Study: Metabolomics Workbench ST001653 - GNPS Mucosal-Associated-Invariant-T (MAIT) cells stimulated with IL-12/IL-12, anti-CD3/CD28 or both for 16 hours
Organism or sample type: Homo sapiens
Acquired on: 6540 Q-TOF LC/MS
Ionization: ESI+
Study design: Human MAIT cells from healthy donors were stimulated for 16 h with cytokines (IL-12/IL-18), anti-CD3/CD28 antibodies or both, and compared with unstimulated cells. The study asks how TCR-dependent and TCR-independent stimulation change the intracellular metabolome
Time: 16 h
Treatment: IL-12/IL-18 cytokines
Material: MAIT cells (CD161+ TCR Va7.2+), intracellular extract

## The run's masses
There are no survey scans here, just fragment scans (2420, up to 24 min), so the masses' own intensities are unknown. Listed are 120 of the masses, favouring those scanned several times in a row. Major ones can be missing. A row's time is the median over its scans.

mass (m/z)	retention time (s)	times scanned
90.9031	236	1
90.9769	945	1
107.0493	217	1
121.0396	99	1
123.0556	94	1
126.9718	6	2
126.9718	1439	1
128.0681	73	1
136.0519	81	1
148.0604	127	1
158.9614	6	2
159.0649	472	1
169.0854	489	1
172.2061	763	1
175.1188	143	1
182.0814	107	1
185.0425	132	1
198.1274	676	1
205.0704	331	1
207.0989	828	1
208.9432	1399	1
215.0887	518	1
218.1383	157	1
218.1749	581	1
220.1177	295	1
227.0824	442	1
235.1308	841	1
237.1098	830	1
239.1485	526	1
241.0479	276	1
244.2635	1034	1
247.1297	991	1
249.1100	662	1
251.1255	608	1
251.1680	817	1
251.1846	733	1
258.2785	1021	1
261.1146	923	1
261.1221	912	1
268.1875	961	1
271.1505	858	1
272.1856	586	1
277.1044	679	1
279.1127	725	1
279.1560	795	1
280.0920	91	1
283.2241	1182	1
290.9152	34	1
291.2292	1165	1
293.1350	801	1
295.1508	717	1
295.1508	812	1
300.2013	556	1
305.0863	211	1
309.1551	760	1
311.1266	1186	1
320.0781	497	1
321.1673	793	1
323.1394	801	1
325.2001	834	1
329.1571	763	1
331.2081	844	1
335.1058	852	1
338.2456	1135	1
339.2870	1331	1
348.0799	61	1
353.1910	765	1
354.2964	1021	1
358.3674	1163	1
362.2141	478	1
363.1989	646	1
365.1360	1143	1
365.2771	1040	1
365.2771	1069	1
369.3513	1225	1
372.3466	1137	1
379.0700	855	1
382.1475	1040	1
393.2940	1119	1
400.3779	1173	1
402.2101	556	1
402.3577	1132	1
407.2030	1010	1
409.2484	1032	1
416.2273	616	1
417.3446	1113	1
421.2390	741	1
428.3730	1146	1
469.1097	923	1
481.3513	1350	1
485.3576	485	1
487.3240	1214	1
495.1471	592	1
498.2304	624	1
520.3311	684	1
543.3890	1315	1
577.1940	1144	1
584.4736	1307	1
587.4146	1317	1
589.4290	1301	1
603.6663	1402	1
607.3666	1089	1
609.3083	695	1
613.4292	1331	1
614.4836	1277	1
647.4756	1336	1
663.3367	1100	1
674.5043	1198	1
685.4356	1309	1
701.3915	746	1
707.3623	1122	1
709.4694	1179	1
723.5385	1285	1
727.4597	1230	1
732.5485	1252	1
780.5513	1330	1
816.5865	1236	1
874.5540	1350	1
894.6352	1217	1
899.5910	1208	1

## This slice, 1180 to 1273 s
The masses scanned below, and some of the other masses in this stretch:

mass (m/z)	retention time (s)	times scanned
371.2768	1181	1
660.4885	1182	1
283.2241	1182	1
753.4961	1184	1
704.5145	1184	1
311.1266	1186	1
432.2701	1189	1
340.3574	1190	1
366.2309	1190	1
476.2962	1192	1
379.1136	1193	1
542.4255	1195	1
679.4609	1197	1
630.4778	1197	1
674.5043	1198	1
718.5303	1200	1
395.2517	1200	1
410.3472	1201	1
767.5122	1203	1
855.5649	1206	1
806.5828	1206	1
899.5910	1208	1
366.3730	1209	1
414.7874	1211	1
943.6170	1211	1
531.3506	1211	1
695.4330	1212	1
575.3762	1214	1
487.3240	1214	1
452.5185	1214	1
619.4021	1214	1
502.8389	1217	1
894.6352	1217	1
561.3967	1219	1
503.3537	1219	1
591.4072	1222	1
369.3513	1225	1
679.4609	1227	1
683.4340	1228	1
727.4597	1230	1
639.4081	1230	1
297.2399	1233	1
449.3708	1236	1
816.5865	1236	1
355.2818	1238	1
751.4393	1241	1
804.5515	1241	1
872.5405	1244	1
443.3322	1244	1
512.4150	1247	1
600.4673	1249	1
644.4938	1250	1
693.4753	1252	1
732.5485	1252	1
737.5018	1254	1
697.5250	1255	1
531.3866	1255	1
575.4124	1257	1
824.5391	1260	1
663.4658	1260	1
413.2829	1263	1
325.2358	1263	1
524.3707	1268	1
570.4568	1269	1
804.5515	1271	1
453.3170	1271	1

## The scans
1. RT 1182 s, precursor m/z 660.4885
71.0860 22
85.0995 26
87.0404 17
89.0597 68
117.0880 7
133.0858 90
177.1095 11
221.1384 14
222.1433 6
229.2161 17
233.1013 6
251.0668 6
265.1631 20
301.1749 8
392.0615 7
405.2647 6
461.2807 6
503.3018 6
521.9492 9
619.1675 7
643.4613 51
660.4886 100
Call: C32H70NO12+; most likely C32H66O12 as [M+NH4]+. No structure assigned. Likely class: Organooxygen compounds.
Annotated peaks: 660.4886: C32H70NO12+ precursor; 643.4613: C32H67O12+ loss of NH3; 265.1631: C12H25O6+; 233.1013: C10H17O6+; 229.2161: C14H29O2+; 221.1384: C10H21O5+; 133.0858: C6H13O3+; 89.0597: C4H9O2+; 71.0860: C5H11+
Ranked candidates for C32H66O12 [M+NH4]+: CCCCCCCCCCOCCOCCOCCOCCOCCOCCOCCOCCOCCOCCOCCO (0.44); other (0.56)

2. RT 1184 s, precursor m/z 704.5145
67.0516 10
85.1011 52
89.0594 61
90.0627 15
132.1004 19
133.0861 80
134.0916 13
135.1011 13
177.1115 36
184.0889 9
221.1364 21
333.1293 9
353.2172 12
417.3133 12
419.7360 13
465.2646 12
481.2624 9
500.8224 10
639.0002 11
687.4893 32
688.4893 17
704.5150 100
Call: Best ion formula, uncertain: C34H74NO13+.
Annotated peaks: 704.5150: C34H74NO13+ precursor; 687.4893: C34H71O13+ loss of NH3; 353.2172: C16H33O8+; 184.0889: C13H12O+•; 177.1115: C8H17O4+; 135.1011: C6H15O3+; 133.0861: C6H13O3+; 89.0594: C4H9O2+; 85.1011: C6H13+
Ranked candidates for C34H70O13 [M+NH4]+: CCCCCCCCCCOCCOCCOCCOCCOCCOCCOCCOCCOCCOCCOCCOCCO (0.12); other (0.88)

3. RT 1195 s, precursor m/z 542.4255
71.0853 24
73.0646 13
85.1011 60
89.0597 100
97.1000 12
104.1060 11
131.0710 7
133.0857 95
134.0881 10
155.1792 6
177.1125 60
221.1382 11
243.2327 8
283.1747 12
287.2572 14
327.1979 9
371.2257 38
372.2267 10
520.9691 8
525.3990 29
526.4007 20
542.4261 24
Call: Composition C27H60NO9+; not identified further. Likely class: Organooxygen compounds.
Annotated peaks: 542.4261: C27H60NO9+ precursor; 525.3990: C27H57O9+ loss of NH3; 371.2257: C16H35O9+; 287.2572: C17H35O3+; 283.1747: C12H27O7+; 243.2327: C15H31O2+; 221.1382: C10H21O5+; 177.1125: C8H17O4+; 155.1792: C11H23+; 133.0857: C6H13O3+; 131.0710: C6H11O3+; 89.0597: C4H9O2+; 85.1011: C6H13+; 73.0646: C4H9O+; 71.0853: C5H11+

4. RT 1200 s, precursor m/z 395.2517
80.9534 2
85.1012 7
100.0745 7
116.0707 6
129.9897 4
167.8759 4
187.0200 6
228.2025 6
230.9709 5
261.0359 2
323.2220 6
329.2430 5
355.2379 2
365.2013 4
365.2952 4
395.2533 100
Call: No confident formula. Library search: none.

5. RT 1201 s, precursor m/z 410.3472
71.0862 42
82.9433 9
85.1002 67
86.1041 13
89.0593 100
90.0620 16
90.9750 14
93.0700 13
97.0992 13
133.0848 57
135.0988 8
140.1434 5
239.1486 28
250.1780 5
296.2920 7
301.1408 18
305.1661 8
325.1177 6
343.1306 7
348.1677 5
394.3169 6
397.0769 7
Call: C21H48NO6+; most likely C21H44O6 as [M+NH4]+. No structure assigned.

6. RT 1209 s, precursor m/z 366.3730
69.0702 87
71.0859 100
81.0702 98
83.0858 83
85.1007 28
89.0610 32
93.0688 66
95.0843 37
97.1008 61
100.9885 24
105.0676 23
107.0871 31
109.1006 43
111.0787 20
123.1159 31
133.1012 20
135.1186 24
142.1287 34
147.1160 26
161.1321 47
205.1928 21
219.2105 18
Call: Composition C24H48NO+; not identified further.
Annotated peaks: 161.1321: C12H17+; 147.1160: C11H15+; 133.1012: C10H13+; 123.1159: C9H15+; 109.1006: C8H13+; 97.1008: C7H13+; 85.1007: C6H13+; 83.0858: C6H11+; 81.0702: C6H9+; 71.0859: C5H11+; 69.0702: C5H9+

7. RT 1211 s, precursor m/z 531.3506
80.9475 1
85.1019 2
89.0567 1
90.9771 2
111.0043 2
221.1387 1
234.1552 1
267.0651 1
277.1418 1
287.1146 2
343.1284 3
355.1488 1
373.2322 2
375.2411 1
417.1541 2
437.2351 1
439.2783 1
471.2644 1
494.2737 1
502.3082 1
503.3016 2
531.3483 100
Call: Best ion formula, uncertain: C26H52NaO9+. This ion alone may not settle the call.

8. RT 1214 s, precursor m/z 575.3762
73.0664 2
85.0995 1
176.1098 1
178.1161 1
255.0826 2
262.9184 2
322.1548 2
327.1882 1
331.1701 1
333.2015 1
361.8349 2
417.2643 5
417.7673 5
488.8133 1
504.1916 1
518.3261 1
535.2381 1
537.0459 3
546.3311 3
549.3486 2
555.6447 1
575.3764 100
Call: Best ion formula, uncertain: C28H56NaO10+. This ion alone may not settle the call.

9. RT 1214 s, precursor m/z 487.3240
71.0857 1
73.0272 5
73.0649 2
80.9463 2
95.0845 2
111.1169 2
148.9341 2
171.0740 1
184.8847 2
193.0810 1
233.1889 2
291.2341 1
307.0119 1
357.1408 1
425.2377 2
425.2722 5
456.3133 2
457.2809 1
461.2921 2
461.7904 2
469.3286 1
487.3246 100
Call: No confident formula. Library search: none.

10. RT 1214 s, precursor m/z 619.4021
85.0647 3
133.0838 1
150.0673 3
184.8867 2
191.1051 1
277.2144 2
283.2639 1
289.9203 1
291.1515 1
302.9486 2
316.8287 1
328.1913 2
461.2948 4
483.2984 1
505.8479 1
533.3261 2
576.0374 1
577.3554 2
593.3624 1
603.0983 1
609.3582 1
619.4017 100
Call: Best ion formula, uncertain: C30H60NaO11+. This ion alone may not settle the call.

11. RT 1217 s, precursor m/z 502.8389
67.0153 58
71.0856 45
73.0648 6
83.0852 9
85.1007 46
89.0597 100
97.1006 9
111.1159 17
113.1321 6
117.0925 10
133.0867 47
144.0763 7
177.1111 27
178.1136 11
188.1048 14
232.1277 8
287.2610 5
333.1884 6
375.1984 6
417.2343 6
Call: No confident formula. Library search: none.

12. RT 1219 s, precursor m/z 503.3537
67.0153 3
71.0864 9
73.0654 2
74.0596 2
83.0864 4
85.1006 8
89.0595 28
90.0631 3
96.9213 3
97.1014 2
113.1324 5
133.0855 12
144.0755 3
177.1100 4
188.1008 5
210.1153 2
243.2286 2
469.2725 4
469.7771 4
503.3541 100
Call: No confident formula. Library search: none.

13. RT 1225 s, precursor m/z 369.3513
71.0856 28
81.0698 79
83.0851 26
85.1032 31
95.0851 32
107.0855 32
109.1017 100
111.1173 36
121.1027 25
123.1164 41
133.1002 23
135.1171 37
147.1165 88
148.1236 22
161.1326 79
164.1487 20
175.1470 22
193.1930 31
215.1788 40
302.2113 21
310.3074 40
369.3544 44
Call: Composition C27H45+; not identified further. Likely class: Steroids and steroid derivatives.
Annotated peaks: 369.3544: C27H45+ precursor; 215.1788: C16H23+; 161.1326: C12H17+; 147.1165: C11H15+; 135.1171: C10H15+; 133.1002: C10H13+; 123.1164: C9H15+; 111.1173: C8H15+; 109.1017: C8H13+; 107.0855: C8H11+; 95.0851: C7H11+; 83.0851: C6H11+; 81.0698: C6H9+; 71.0856: C5H11+

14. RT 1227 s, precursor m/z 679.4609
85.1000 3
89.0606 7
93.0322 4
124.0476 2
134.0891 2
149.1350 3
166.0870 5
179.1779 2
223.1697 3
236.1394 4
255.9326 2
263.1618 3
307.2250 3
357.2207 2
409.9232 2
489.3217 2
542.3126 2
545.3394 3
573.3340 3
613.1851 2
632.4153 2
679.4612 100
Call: No confident formula. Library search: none.

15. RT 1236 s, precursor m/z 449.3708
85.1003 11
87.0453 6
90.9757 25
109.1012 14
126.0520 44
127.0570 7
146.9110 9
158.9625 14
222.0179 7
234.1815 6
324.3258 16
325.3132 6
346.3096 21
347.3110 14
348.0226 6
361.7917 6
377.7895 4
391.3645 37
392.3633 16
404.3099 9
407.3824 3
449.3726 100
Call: Best ion formula, uncertain: C25H50N2NaO3+.
Annotated peaks: 449.3726: C25H50N2NaO3+ precursor; 391.3645: C23H48N2NaO+ loss of C2H2O2; 324.3258: C21H42NO+; 234.1815: C13H25NNaO+; 126.0520: C4H9NNaO2+; 109.1012: C8H13+; 85.1003: C6H13+
Ranked candidates for C25H50N2O3 [M+Na]+: carboxymethyl-dimethyl-[3-(octadecanoylamino)propyl]azanium, CCCCCCCCCCCCCCCCCC(=O)NCCC[N+](C)(C)CC(=O)[O-] (0.20); CC(C)CCCCCCCCCCCCCCC(=O)NCCC[N+](C)(C)CC(=O)[O-] (0.08); other (0.72)

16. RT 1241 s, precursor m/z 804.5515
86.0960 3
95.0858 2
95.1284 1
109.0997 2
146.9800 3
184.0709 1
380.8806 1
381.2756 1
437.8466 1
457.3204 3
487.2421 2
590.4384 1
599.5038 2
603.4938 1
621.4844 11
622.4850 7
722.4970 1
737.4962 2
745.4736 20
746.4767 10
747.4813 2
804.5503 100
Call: Best ion formula, uncertain: C44H80NNaO8P+. Likely class: Glycerophospholipids.
Annotated peaks: 804.5503: C44H80NNaO8P+ precursor; 745.4736: C41H71NaO8P+ loss of C3H9N; 603.4938: C36H68NaO5+; 487.2421: C22H41NaO8P+; 95.0858: C7H11+; 86.0960: C5H12N+

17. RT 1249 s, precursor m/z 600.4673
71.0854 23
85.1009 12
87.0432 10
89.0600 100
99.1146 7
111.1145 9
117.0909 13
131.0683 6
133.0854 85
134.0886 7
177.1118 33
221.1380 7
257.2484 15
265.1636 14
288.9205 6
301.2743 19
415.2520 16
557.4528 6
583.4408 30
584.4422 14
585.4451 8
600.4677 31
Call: Formula C30H62O10, ion [M+NH4]+. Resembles Polidocanol (CCCCCCCCCCCCOCCOCCOCCOCCOCCOCCOCCOCCOCCO) but not peak for peak; possibly an isomer. The spectrum does not place double bonds or branches.
Annotated peaks: 600.4677: C30H66NO10+ precursor; 583.4408: C30H63O10+ loss of NH3; 415.2520: C18H39O10+; 301.2743: C18H37O3+; 265.1636: C12H25O6+; 257.2484: C16H33O2+; 221.1380: C10H21O5+; 177.1118: C8H17O4+; 133.0854: C6H13O3+; 117.0909: C6H13O2+; 89.0600: C4H9O2+; 87.0432: C4H7O2+; 85.1009: C6H13+; 71.0854: C5H11+

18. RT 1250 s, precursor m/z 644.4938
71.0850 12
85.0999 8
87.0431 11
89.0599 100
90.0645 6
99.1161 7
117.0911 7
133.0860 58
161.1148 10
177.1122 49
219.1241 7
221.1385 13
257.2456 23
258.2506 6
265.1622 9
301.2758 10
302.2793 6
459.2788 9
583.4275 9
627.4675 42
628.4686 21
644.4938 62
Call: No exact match. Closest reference: Polidocanol, CCCCCCCCCCCCOCCOCCOCCOCCOCCOCCOCCOCCOCCO ([M+NH4]+ 600.4681), shifted by +44.0262 (+C2H4O). That gives C32H66O11 ([M+NH4]+). The formula is firmer than the structure.
Annotated peaks: 644.4938: C32H70NO11+ precursor; 627.4675: C32H67O11+ loss of NH3; 459.2788: C20H43O11+; 301.2758: C21H35N+•; 221.1385: C10H21O5+; 177.1122: C8H17O4+; 133.0860: C6H13O3+; 117.0911: C6H13O2+; 99.1161: C7H15+; 89.0599: C4H9O2+; 87.0431: C4H7O2+; 71.0850: C5H11+

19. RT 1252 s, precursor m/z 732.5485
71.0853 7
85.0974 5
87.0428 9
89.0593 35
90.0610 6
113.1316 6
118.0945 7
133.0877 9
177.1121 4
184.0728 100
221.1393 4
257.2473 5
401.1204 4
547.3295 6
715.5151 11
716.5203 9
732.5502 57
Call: No confident formula. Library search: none.

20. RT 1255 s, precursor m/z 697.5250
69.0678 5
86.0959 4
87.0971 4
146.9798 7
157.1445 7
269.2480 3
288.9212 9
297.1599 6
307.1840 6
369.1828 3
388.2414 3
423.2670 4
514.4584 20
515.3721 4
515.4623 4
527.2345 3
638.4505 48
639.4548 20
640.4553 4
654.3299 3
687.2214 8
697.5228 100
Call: Likely the lipid SM 32:1;O2 (C37H75N2O6P, [M+Na]+).
Annotated peaks: 697.5228: C37H75N2NaO6P+ precursor; 638.4505: C34H66NNaO6P+ loss of C3H9N; 514.4584: C32H61NNaO2+; 269.2480: C17H33O2+; 86.0959: C5H12N+

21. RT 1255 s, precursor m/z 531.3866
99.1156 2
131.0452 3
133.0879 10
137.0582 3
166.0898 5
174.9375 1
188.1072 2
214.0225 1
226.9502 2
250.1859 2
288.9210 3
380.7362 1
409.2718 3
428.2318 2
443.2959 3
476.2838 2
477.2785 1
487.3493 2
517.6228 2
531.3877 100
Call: Best ion formula, uncertain: C27H56NaO8+. This scan alone may not settle the call.

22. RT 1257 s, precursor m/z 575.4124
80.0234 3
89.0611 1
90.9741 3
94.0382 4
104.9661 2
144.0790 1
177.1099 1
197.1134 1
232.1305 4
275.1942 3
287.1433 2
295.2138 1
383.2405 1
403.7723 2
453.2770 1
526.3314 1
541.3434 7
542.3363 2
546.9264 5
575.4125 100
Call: Best ion formula, uncertain: C29H60NaO9+. This ion alone may not settle the call.

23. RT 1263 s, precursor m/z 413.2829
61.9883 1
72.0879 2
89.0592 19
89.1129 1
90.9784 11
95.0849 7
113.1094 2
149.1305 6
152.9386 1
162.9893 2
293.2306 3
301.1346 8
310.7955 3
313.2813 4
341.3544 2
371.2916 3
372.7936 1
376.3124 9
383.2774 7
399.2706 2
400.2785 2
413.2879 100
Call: No confident formula. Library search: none.

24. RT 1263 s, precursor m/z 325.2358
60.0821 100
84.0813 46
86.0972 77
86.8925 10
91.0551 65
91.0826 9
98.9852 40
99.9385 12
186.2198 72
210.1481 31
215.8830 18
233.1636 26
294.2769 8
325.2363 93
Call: No confident formula. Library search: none.

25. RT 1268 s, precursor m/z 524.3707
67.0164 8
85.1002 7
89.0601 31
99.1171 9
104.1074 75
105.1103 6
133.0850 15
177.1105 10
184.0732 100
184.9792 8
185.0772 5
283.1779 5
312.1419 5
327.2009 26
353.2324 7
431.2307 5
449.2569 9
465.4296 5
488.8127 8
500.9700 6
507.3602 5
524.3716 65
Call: Fragments are those of a lysophosphatidylcholine. Mass fits LPC 18:0, C26H54NO7P, as [M+H]+.
Annotated peaks: 524.3716: C26H55NO7P+ precursor; 184.0732: C5H15NO4P+; 104.1074: C5H14NO+; 99.1171: C7H15+; 85.1002: C6H13+

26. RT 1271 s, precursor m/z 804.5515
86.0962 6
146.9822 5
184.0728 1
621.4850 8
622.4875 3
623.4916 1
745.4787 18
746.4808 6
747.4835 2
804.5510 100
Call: Composition C44H80NNaO8P+; not identified further. Likely class: Glycerophospholipids.
Annotated peaks: 804.5510: C44H80NNaO8P+ precursor; 745.4787: C41H71NaO8P+ loss of C3H9N; 146.9822: C2H5NaO4P+; 86.0962: C5H12N+

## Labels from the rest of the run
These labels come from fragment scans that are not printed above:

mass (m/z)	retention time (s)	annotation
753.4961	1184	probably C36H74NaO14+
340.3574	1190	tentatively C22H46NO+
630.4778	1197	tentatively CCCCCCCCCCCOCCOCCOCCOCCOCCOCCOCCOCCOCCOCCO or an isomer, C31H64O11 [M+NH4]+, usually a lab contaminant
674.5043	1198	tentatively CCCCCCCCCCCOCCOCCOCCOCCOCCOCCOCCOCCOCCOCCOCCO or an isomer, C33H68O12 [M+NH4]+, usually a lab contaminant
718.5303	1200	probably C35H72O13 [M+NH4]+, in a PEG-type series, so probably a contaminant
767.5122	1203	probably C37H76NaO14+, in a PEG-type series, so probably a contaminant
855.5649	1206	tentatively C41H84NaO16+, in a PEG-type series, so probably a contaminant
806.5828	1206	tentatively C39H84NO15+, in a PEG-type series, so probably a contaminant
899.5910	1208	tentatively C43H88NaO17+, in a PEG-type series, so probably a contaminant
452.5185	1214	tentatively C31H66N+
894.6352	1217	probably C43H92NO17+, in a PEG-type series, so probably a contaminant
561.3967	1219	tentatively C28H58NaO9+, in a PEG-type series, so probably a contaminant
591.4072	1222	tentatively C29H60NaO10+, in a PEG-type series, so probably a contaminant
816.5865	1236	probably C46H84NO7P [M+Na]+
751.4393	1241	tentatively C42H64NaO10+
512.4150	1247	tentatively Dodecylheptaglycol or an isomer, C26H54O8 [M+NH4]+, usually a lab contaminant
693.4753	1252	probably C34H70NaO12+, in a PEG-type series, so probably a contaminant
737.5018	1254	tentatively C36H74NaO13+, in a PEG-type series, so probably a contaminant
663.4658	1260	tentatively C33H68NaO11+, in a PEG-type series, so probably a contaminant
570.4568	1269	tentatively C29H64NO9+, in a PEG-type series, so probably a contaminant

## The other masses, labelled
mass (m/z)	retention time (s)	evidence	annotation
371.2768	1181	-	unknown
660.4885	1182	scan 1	probably C32H66O12 [M+NH4]+, in a PEG-type series, so probably a contaminant
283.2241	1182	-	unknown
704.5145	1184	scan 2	tentatively C34H74NO13+, in a PEG-type series, so probably a contaminant
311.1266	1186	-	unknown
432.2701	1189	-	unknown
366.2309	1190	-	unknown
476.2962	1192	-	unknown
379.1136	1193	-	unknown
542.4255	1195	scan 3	C27H60NO9+, in a PEG-type series, so probably a contaminant
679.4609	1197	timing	probably [M+Na]+ of the molecule that gives 674.5043 (C33H68O12), usually a lab contaminant
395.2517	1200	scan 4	unknown
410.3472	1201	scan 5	probably C21H44O6 [M+NH4]+, in a PEG-type series, so probably a contaminant
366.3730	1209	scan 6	C24H48NO+
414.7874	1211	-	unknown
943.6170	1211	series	likely a PEG-type polymer or detergent, in a series with steps of C2H4O
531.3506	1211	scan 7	tentatively C26H52NaO9+, in a PEG-type series, so probably a contaminant
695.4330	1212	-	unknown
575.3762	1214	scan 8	tentatively C28H56NaO10+, in a PEG-type series, so probably a contaminant
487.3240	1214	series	likely a PEG-type polymer or detergent, in a series with steps of C2H4O
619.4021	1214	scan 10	tentatively C30H60NaO11+, in a PEG-type series, so probably a contaminant
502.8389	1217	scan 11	unknown
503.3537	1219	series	likely a PEG-type polymer or detergent, in a series with steps of C2H4O
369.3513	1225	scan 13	C27H45+
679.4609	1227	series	likely a PEG-type polymer or detergent, in a series with steps of C2H4O
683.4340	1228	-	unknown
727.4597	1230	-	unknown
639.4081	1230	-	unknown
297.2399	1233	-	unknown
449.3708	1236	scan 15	tentatively C25H50N2NaO3+
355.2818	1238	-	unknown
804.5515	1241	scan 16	tentatively C44H80NNaO8P+
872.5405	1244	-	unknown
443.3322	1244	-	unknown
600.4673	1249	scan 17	tentatively Polidocanol or an isomer, C30H62O10 [M+NH4]+, usually a lab contaminant
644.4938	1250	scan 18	probably C32H66O11 [M+NH4]+, in a PEG-type series, so probably a contaminant
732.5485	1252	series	likely a PEG-type polymer or detergent, in a series with steps of C2H4O
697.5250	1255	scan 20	likely SM 32:1;O2, C37H75N2O6P [M+Na]+
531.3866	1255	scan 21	tentatively C27H56NaO8+, in a PEG-type series, so probably a contaminant
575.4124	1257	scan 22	tentatively C29H60NaO9+, in a PEG-type series, so probably a contaminant
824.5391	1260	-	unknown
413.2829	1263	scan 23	unknown
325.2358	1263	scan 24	unknown
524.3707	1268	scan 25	LPC 18:0, C26H54NO7P [M+H]+
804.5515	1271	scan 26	C44H80NNaO8P+
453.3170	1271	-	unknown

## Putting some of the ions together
- At 1198 s, 2 masses probably come from one molecule, tentatively CCCCCCCCCCCOCCOCCOCCOCCOCCOCCOCCOCCOCCOCCOCCO or an isomer (C33H68O12), usually a lab contaminant: 674.5043 [M+NH4]+ and 679.4609 [M+Na]+.